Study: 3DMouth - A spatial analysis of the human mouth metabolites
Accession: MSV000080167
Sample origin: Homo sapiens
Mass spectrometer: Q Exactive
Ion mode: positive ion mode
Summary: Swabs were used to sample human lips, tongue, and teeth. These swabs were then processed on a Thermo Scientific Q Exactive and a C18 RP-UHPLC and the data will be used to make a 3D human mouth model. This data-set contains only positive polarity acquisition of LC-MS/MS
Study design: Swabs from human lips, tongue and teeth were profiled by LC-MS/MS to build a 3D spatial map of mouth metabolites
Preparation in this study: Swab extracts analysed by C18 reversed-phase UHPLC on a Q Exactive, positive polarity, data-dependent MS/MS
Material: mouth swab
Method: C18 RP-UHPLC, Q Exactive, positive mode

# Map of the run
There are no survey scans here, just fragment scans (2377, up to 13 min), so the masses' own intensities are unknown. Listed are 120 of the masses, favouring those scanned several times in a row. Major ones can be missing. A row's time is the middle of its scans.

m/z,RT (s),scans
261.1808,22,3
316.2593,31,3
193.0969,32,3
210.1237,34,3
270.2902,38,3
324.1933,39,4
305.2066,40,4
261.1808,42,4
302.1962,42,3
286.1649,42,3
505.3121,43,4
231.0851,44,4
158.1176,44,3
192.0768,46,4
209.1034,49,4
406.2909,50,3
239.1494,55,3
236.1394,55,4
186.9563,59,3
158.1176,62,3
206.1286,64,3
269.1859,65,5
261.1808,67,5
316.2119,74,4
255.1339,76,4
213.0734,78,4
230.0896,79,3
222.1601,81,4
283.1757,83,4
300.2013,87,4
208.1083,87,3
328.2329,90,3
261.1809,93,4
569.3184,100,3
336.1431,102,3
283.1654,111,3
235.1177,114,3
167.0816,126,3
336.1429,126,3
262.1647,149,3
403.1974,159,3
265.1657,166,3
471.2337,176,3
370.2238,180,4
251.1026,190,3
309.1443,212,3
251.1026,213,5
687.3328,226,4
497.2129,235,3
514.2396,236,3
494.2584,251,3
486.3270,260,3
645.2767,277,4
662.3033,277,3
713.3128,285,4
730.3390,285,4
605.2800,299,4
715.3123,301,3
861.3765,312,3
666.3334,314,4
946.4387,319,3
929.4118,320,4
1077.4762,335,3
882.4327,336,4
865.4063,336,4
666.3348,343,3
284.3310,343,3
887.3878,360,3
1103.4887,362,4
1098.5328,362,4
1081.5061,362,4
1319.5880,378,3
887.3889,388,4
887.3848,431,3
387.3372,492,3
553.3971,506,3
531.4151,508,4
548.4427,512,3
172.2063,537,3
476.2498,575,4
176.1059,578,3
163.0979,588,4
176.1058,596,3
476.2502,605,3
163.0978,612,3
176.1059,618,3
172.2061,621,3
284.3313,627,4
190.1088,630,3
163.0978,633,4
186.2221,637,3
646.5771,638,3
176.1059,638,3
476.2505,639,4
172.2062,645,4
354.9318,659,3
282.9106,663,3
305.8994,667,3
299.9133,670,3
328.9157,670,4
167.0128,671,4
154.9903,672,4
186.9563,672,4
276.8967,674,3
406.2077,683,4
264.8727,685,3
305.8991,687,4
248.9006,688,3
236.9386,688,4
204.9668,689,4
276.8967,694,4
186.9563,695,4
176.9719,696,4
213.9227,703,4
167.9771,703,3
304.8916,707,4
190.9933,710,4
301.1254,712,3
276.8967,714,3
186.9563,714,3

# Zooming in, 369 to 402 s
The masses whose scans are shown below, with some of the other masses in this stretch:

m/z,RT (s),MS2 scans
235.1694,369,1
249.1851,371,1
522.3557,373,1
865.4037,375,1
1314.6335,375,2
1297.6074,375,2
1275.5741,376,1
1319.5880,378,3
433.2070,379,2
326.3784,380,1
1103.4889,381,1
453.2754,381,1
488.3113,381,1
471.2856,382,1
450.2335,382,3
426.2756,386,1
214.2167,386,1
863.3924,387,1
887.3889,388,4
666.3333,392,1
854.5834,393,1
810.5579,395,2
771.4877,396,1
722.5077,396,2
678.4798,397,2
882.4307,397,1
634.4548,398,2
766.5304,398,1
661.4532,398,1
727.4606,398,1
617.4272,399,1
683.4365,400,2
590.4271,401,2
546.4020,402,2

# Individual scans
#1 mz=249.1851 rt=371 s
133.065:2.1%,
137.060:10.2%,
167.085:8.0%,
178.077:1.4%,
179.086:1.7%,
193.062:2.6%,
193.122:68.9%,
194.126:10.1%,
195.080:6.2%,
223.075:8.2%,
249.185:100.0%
Tentative composition C16H25O2+. This spectrum alone may not be enough to confirm it. Estimated probability 0.59.
Fragment ions: 137.060 = C8H9O2+; 193.122 = C12H17O2+ loss of C4H8; 249.185 = C16H25O2+ precursor
Possible structures for C16H24O2 [M+H]+ (probability): 3',5'-Bis(tert-butyl)-4'-hydroxyacetophenone, CC(=O)c1cc(C(C)(C)C)c(O)c(C(C)(C)C)c1, p=0.23; none of these, p=0.77

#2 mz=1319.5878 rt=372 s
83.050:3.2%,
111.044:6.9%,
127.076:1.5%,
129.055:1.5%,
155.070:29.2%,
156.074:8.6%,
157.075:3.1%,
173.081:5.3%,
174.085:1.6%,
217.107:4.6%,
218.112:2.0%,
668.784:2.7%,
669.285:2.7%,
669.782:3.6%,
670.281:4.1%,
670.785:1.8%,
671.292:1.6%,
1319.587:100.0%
Likely formula C30H48O15 ([2M+Na]+, ion C60H96NaO30+). This ion alone may not settle the call. Estimated probability 0.89.
Fragment ions: 83.050 = C5H7O+; 111.044 = C6H7O2+; 127.076 = C7H11O2+; 129.055 = C6H9O3+; 1319.587 = C60H96NaO30+ precursor

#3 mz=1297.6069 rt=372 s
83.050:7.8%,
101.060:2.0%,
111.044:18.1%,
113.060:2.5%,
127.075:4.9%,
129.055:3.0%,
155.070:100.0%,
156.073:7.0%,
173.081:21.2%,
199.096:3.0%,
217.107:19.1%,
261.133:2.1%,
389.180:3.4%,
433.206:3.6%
Elutes with scan 2, and together they fit one molecule, C30H48O15, as [2M+Na]+ there and [2M+H]+ here. The ion is then C60H97O30+.
Fragment ions: 83.050 = C5H7O+; 111.044 = C6H7O2+; 127.075 = C7H11O2+; 217.107 = C10H17O5+

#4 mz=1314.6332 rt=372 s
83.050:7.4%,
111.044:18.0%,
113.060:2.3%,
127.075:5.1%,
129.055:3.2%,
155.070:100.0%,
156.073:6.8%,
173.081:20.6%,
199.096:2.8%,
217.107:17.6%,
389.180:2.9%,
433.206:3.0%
Appears at about the same time as scan 2, and the two masses fit one molecule, C30H48O15, as [2M+Na]+ there and [2M+NH4]+ here. The ion is then C60H100NO30+.
Fragment ions: 83.050 = C5H7O+; 111.044 = C6H7O2+; 127.075 = C7H11O2+; 217.107 = C10H17O5+

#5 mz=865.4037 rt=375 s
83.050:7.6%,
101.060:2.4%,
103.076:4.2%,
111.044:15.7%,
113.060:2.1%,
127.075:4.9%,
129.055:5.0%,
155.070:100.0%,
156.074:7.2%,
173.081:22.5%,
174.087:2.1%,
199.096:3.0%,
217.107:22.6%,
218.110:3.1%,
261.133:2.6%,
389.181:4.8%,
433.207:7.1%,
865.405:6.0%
Tentative composition C40H65O20+. Estimated probability 0.81.
Fragment ions: 83.050 = C5H7O+; 103.076 = C5H11O2+; 111.044 = C6H7O2+; 127.075 = C7H11O2+; 129.055 = C6H9O3+; 217.107 = C10H17O5+; 389.181 = C18H29O9+; 433.207 = C20H33O10+; 865.405 = C40H65O20+ precursor

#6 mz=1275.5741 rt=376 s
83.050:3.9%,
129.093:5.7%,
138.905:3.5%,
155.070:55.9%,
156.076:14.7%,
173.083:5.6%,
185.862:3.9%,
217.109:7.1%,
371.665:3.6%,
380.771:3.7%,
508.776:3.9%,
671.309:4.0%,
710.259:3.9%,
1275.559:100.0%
Fragments with one fitting formula: 129.093 C7H13O2+, 83.050 C5H7O+.

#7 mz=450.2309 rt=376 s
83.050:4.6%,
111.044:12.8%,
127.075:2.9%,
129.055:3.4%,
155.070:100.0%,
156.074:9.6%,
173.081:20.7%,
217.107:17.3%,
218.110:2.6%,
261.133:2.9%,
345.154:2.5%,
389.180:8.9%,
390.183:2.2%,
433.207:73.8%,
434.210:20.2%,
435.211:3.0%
[M+NH4]+ of C20H32O10, probably 1,4,7,14,17,20-hexaoxacyclohexacosane-8,13,21,26-tetrone, O=C1CCCCC(=O)OCCOCCOC(=O)CCCCC(=O)OCCOCCO1. Estimated probability 0.74.
Fragment ions: 83.050 = C5H7O+; 111.044 = C6H7O2+; 217.107 = C10H17O5+; 389.180 = C18H29O9+ loss of C2H7NO; 433.207 = C20H33O10+ loss of NH3
Possible structures for C20H32O10 [M+NH4]+ (probability): 1,4,7,14,17,20-hexaoxacyclohexacosane-8,13,21,26-tetrone, O=C1CCCCC(=O)OCCOCCOC(=O)CCCCC(=O)OCCOCCO1, p=0.74; none of these, p=0.26

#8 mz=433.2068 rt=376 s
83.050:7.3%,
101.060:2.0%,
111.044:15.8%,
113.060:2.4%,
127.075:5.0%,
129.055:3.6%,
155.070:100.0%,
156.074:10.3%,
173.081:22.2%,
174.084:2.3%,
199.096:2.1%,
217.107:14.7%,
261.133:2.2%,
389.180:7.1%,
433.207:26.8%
Tentatively 1,4,7,14,17,20-hexaoxacyclohexacosane-8,13,21,26-tetrone, O=C1CCCCC(=O)OCCOCCOC(=O)CCCCC(=O)OCCOCCO1 (C20H32O10, [M+H]+). Estimated probability 0.67.
Fragment ions: 83.050 = C5H7O+; 111.044 = C6H7O2+; 127.075 = C7H11O2+; 217.107 = C10H17O5+; 389.180 = C18H29O9+ loss of C2H4O; 433.207 = C20H33O10+ precursor
Possible structures for C20H32O10 [M+H]+ (probability): 1,4,7,14,17,20-hexaoxacyclohexacosane-8,13,21,26-tetrone, O=C1CCCCC(=O)OCCOCCOC(=O)CCCCC(=O)OCCOCCO1, p=0.67; none of these, p=0.33

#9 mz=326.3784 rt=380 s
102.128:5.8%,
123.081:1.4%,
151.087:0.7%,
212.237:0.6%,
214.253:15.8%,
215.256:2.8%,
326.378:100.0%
Tentative composition C22H48N+. Estimated probability 0.77.
Fragment ions: 102.128 = C6H16N+; 214.253 = C14H32N+; 326.378 = C22H48N+ precursor

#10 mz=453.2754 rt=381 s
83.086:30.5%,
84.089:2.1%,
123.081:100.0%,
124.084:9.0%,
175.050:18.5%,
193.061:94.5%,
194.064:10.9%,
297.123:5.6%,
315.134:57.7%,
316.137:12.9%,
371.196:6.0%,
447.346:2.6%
Tentative composition C27H37N2O4+. Estimated probability 0.52.
Fragment ions: 83.086 = C6H11+; 123.081 = C8H11O+; 175.050 = C9H7N2O2+; 193.061 = C9H9N2O3+; 297.123 = C17H17N2O3+; 315.134 = C17H19N2O4+; 371.196 = C21H27N2O4+ loss of C6H10

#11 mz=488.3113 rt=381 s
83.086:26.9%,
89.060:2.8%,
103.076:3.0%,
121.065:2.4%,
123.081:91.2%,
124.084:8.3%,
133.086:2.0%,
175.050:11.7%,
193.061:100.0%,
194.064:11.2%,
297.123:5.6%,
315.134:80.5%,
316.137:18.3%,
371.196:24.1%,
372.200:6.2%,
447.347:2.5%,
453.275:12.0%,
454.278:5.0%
Likely formula C27H38N2O5 ([M+NH4]+, ion C27H42N3O5+). Estimated probability 0.89.
Fragment ions: 83.086 = C6H11+; 123.081 = C8H11O+; 175.050 = C9H7N2O2+; 193.061 = C9H9N2O3+; 315.134 = C17H19N2O4+; 371.196 = C21H27N2O4+; 453.275 = C27H37N2O4+ loss of H2O + NH3

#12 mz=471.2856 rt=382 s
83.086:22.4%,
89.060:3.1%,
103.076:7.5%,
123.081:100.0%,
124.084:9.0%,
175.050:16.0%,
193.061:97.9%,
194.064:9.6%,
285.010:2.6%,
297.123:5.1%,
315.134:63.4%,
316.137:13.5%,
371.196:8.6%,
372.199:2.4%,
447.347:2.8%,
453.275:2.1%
Comes out with scan 11, and together they fit one molecule, C27H38N2O5, as [M+NH4]+ there and [M+H]+ here. The ion is then C27H39N2O5+.
Fragment ions: 83.086 = C6H11+; 103.076 = C5H11O2+; 123.081 = C8H11O+; 175.050 = C9H7N2O2+; 193.061 = C9H9N2O3+; 297.123 = C17H17N2O3+; 315.134 = C17H19N2O4+; 371.196 = C21H27N2O4+

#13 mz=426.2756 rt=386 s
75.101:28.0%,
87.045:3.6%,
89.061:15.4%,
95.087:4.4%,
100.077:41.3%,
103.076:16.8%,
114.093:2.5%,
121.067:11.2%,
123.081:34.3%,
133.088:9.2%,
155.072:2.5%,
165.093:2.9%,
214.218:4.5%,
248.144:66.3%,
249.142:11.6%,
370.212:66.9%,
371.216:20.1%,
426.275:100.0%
Tentative composition C25H36N3O3+. Estimated probability 0.66.
Fragment ions: 87.045 = C4H7O2+; 95.087 = C7H11+; 103.076 = C5H11O2+; 123.081 = C8H11O+; 165.093 = C10H13O2+; 214.218 = C13H28NO+; 248.144 = C18H18N+; 370.212 = C21H28N3O3+ loss of C4H8; 426.275 = C25H36N3O3+ precursor

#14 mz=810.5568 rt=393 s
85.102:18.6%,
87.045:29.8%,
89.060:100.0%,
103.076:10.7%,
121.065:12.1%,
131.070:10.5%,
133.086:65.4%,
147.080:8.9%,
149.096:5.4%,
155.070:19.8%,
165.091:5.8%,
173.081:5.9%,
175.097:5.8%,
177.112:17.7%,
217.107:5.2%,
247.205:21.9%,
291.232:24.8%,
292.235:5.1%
[M+NH4]+ of C41H76O14; a weak lead is CCCCCCCCCc1ccc(OCCOCCOCCOCCOCCOCCOCCOCCOCCOCCOCCOCCOCCO)cc1 or something close to it. Estimated probability 0.52.
Fragment ions: 85.102 = C6H13+; 87.045 = C4H7O2+; 89.060 = C4H9O2+; 103.076 = C5H11O2+; 121.065 = C8H9O+; 131.070 = C6H11O3+; 133.086 = C6H13O3+; 147.080 = C10H11O+; 149.096 = C10H13O+; 165.091 = C10H13O2+; 175.097 = C8H15O4+; 177.112 = C8H17O4+; 217.107 = C10H17O5+; 247.205 = C17H27O+; 291.232 = C19H31O2+
Possible structures for C41H76O14 [M+NH4]+ (probability): CCCCCCCCCc1ccc(OCCOCCOCCOCCOCCOCCOCCOCCOCCOCCOCCOCCOCCO)cc1, p=0.23; CCCCCCC(C)(C)c1ccc(OCCOCCOCCOCCOCCOCCOCCOCCOCCOCCOCCOCCOCCO)cc1, p=0.05; CCC(C)CCC(CC)c1ccc(OCCOCCOCCOCCOCCOCCOCCOCCOCCOCCOCCOCCOCCO)cc1, p=0.05; CCCCCC(C)(CC)c1ccc(OCCOCCOCCOCCOCCOCCOCCOCCOCCOCCOCCOCCOCCO)cc1, p=0.03; none of these, p=0.64

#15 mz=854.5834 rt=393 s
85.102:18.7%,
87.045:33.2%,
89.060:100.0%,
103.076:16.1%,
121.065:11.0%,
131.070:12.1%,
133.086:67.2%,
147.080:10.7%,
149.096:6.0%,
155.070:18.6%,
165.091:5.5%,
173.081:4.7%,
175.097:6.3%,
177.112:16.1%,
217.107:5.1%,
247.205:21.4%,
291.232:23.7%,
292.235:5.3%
[M+NH4]+ of C43H80O15; a weak lead is CCCCCCCCCc1ccc(OCCOCCOCCOCCOCCOCCOCCOCCOCCOCCOCCOCCOCCOCCO)cc1 or something close to it. Estimated probability 0.51.
Fragment ions: 85.102 = C6H13+; 87.045 = C4H7O2+; 89.060 = C4H9O2+; 103.076 = C5H11O2+; 121.065 = C8H9O+; 131.070 = C6H11O3+; 133.086 = C6H13O3+; 147.080 = C10H11O+; 149.096 = C10H13O+; 165.091 = C10H13O2+; 175.097 = C8H15O4+; 177.112 = C8H17O4+; 217.107 = C10H17O5+; 247.205 = C17H27O+; 291.232 = C19H31O2+

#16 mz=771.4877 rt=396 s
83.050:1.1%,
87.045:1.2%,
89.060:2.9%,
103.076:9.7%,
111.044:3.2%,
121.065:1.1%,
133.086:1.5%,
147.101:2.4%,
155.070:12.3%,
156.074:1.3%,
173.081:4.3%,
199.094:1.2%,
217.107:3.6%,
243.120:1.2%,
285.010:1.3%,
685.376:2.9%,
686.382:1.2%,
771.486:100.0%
Likely formula C39H72O13 ([M+Na]+, ion C39H72NaO13+). This ion alone may not settle the call. Estimated probability 0.71.
Fragment ions: 83.050 = C5H7O+; 87.045 = C4H7O2+; 89.060 = C4H9O2+; 103.076 = C5H11O2+; 111.044 = C6H7O2+; 121.065 = C8H9O+; 133.086 = C6H13O3+; 147.101 = C7H15O3+; 199.094 = C8H16NaO4+; 243.120 = C10H20NaO5+; 285.010 = C7H9O12+; 685.376 = C33H58NaO13+ loss of C6H14; 686.382 = C33H59NaO13+•; 771.486 = C39H72NaO13+ precursor

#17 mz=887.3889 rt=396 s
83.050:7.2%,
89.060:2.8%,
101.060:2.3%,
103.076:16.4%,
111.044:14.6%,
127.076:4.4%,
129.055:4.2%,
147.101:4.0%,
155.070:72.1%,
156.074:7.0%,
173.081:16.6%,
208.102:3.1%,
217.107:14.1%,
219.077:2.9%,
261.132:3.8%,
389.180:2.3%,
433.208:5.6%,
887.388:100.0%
Likely formula C40H64O20 ([M+Na]+, ion C40H64NaO20+). This ion alone may not settle the call. Estimated probability 0.84.
Fragment ions: 83.050 = C5H7O+; 103.076 = C5H11O2+; 111.044 = C6H7O2+; 127.076 = C7H11O2+; 129.055 = C6H9O3+; 147.101 = C7H15O3+; 217.107 = C10H17O5+; 261.132 = C10H22NaO6+; 887.388 = C40H64NaO20+ precursor

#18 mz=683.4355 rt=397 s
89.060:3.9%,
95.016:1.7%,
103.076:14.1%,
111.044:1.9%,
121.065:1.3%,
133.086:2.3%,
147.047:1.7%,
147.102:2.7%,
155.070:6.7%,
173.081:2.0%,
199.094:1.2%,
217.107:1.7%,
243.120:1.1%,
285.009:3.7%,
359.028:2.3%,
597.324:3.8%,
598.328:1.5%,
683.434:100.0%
Fragments with one fitting formula: 89.060 C4H9O2+. Possible markers: 89.060 (polyethylene glycol unit).

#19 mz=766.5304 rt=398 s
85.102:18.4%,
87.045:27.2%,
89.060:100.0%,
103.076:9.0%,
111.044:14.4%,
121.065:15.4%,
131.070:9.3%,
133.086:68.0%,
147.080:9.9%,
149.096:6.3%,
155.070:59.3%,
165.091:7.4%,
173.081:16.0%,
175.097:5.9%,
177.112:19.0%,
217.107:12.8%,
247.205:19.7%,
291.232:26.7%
Comes out with scan 16, and the two masses fit one molecule, C39H72O13, as [M+Na]+ there and [M+NH4]+ here. [M+NH4]+ of C39H72O13; a weak lead is CCCCCCCCCc1ccc(OCCOCCOCCOCCOCCOCCOCCOCCOCCOCCOCCOCCO)cc1 or something close to it. Estimated probability 0.52.
Fragment ions: 85.102 = C6H13+; 87.045 = C4H7O2+; 89.060 = C4H9O2+; 103.076 = C5H11O2+; 111.044 = C6H7O2+; 121.065 = C8H9O+; 131.070 = C6H11O3+; 133.086 = C6H13O3+; 147.080 = C10H11O+; 149.096 = C10H13O+; 165.091 = C10H13O2+; 175.097 = C8H15O4+; 177.112 = C8H17O4+; 217.107 = C10H17O5+; 247.205 = C17H27O+; 291.232 = C19H31O2+
Possible structures for C39H72O13 [M+NH4]+ (probability): CCCCCCCCCc1ccc(OCCOCCOCCOCCOCCOCCOCCOCCOCCOCCOCCOCCO)cc1, p=0.33; CCCCCCC(C)(C)c1ccc(OCCOCCOCCOCCOCCOCCOCCOCCOCCOCCOCCOCCO)cc1, p=0.04; none of these, p=0.63

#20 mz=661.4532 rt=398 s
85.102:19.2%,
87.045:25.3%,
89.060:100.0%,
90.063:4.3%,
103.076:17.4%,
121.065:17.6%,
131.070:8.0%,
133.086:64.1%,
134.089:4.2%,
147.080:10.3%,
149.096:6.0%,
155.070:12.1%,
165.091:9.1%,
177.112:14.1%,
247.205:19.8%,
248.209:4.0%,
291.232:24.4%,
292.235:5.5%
[M+H]+ of C35H64O11; a weak lead is CCCCCCCCCc1ccc(OCCOCCOCCOCCOCCOCCOCCOCCOCCOCCO)cc1 or something close to it. Estimated probability 0.52.
Fragment ions: 85.102 = C6H13+; 87.045 = C4H7O2+; 89.060 = C4H9O2+; 103.076 = C5H11O2+; 121.065 = C8H9O+; 131.070 = C6H11O3+; 133.086 = C6H13O3+; 147.080 = C10H11O+; 149.096 = C10H13O+; 165.091 = C10H13O2+; 177.112 = C8H17O4+; 247.205 = C17H27O+; 291.232 = C19H31O2+
Possible structures for C35H64O11 [M+H]+ (probability): CCCCCCCCCc1ccc(OCCOCCOCCOCCOCCOCCOCCOCCOCCOCCO)cc1, p=0.28; CC(C)C(C)CC(C)(C)c1ccc(OCCOCCOCCOCCOCCOCCOCCOCCOCCOCCO)cc1, p=0.07; CCCCCCC(C)(C)c1ccc(OCCOCCOCCOCCOCCOCCOCCOCCOCCOCCO)cc1, p=0.03; CCC(C)CCC(CC)c1ccc(OCCOCCOCCOCCOCCOCCOCCOCCOCCOCCO)cc1, p=0.03; CC(C)CCCCCCc1ccc(OCCOCCOCCOCCOCCOCCOCCOCCOCCOCCO)cc1, p=0.03; none of these, p=0.56

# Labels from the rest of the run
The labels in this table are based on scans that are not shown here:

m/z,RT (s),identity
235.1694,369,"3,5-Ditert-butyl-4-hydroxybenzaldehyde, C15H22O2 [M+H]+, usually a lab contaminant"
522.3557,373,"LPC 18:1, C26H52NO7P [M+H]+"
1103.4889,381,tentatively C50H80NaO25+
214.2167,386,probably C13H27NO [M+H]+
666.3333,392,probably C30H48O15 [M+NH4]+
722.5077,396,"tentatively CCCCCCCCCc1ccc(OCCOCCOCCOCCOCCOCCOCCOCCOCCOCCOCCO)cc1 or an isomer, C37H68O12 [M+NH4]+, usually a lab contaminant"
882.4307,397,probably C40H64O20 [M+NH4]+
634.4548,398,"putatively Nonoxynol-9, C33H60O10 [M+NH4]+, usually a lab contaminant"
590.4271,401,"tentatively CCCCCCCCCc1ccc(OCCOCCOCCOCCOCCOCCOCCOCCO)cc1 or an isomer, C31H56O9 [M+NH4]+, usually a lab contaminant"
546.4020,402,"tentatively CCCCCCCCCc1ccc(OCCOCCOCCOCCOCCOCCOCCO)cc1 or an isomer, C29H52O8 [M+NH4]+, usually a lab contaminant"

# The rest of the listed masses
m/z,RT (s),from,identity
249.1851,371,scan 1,tentatively C16H25O2+
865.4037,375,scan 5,tentatively C40H65O20+
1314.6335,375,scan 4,probably C30H48O15 [2M+NH4]+
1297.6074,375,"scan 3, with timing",probably [2M+H]+ of the molecule that gives 1314.6335 (C30H48O15)
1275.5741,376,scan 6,not assigned
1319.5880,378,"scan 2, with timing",probably [2M+Na]+ of the molecule that gives 1314.6335 (C30H48O15)
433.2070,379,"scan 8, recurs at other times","tentatively 1,4,7,14,17,20-hexaoxacyclohexacosane-8,13,21,26-tetrone, C20H32O10 [M+H]+, usually a lab contaminant (perhaps background, or a peak's tail)"
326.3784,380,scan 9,tentatively C22H48N+
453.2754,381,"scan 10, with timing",probably [M+H-H2O]+ of the molecule that gives 488.3113 (C27H38N2O5)
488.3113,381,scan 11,probably C27H38N2O5 [M+NH4]+
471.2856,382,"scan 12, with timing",probably [M+H]+ of the molecule that gives 488.3113 (C27H38N2O5)
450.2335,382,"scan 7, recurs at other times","likely 1,4,7,14,17,20-hexaoxacyclohexacosane-8,13,21,26-tetrone, C20H32O10 [M+NH4]+, usually a lab contaminant (perhaps background, or a peak's tail)"
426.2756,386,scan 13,tentatively C25H36N3O3+
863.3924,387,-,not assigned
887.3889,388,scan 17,probably C40H64O20 [M+Na]+
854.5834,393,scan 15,"tentatively CCCCCCCCCc1ccc(OCCOCCOCCOCCOCCOCCOCCOCCOCCOCCOCCOCCOCCOCCO)cc1 or an isomer, C43H80O15 [M+NH4]+, usually a lab contaminant"
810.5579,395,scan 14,"tentatively CCCCCCCCCc1ccc(OCCOCCOCCOCCOCCOCCOCCOCCOCCOCCOCCOCCOCCO)cc1 or an isomer, C41H76O14 [M+NH4]+, usually a lab contaminant"
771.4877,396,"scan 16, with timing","probably [M+Na]+ of the molecule that gives 766.5304 (C39H72O13), usually a lab contaminant"
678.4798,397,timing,"probably [M+NH4]+ of the molecule that gives 661.4532 (C35H64O11), usually a lab contaminant"
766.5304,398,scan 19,"tentatively CCCCCCCCCc1ccc(OCCOCCOCCOCCOCCOCCOCCOCCOCCOCCOCCOCCO)cc1 or an isomer, C39H72O13 [M+NH4]+, usually a lab contaminant"
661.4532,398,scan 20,"tentatively CCCCCCCCCc1ccc(OCCOCCOCCOCCOCCOCCOCCOCCOCCOCCO)cc1 or an isomer, C35H64O11 [M+H]+, usually a lab contaminant"
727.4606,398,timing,"probably [M+Na]+ of the molecule that gives 722.5077 (C37H68O12), usually a lab contaminant"
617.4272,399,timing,"probably [M+H]+ of the molecule that gives 634.4548 (putatively Nonoxynol-9), usually a lab contaminant"
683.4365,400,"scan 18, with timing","probably [M+Na]+ of the molecule that gives 661.4532 (C35H64O11), usually a lab contaminant"

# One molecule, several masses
- At 375 s, 3 masses probably come from one molecule, C30H48O15: 1314.6335 [2M+NH4]+, 1297.6074 [2M+H]+ and 1319.5880 [2M+Na]+.
- At 381 s, 3 masses probably come from one molecule, C27H38N2O5: 488.3113 [M+NH4]+, 471.2856 [M+H]+ and 453.2754 [M+H-H2O]+.
- At 396 s, 2 masses probably come from one molecule, tentatively CCCCCCCCCc1ccc(OCCOCCOCCOCCOCCOCCOCCOCCOCCOCCOCCO)cc1 or an isomer (C37H68O12), usually a lab contaminant: 722.5077 [M+NH4]+ and 727.4606 [M+Na]+.
- At 398 s, 2 masses probably come from one molecule, putatively Nonoxynol-9 (C33H60O10), usually a lab contaminant: 634.4548 [M+NH4]+ and 617.4272 [M+H]+.
- At 398 s, 2 masses probably come from one molecule, tentatively CCCCCCCCCc1ccc(OCCOCCOCCOCCOCCOCCOCCOCCOCCOCCOCCOCCO)cc1 or an isomer (C39H72O13), usually a lab contaminant: 766.5304 [M+NH4]+ and 771.4877 [M+Na]+.
- At 398 s, 3 masses probably come from one molecule, tentatively CCCCCCCCCc1ccc(OCCOCCOCCOCCOCCOCCOCCOCCOCCOCCO)cc1 or an isomer (C35H64O11), usually a lab contaminant: 661.4532 [M+H]+, 683.4365 [M+Na]+ and 678.4798 [M+NH4]+.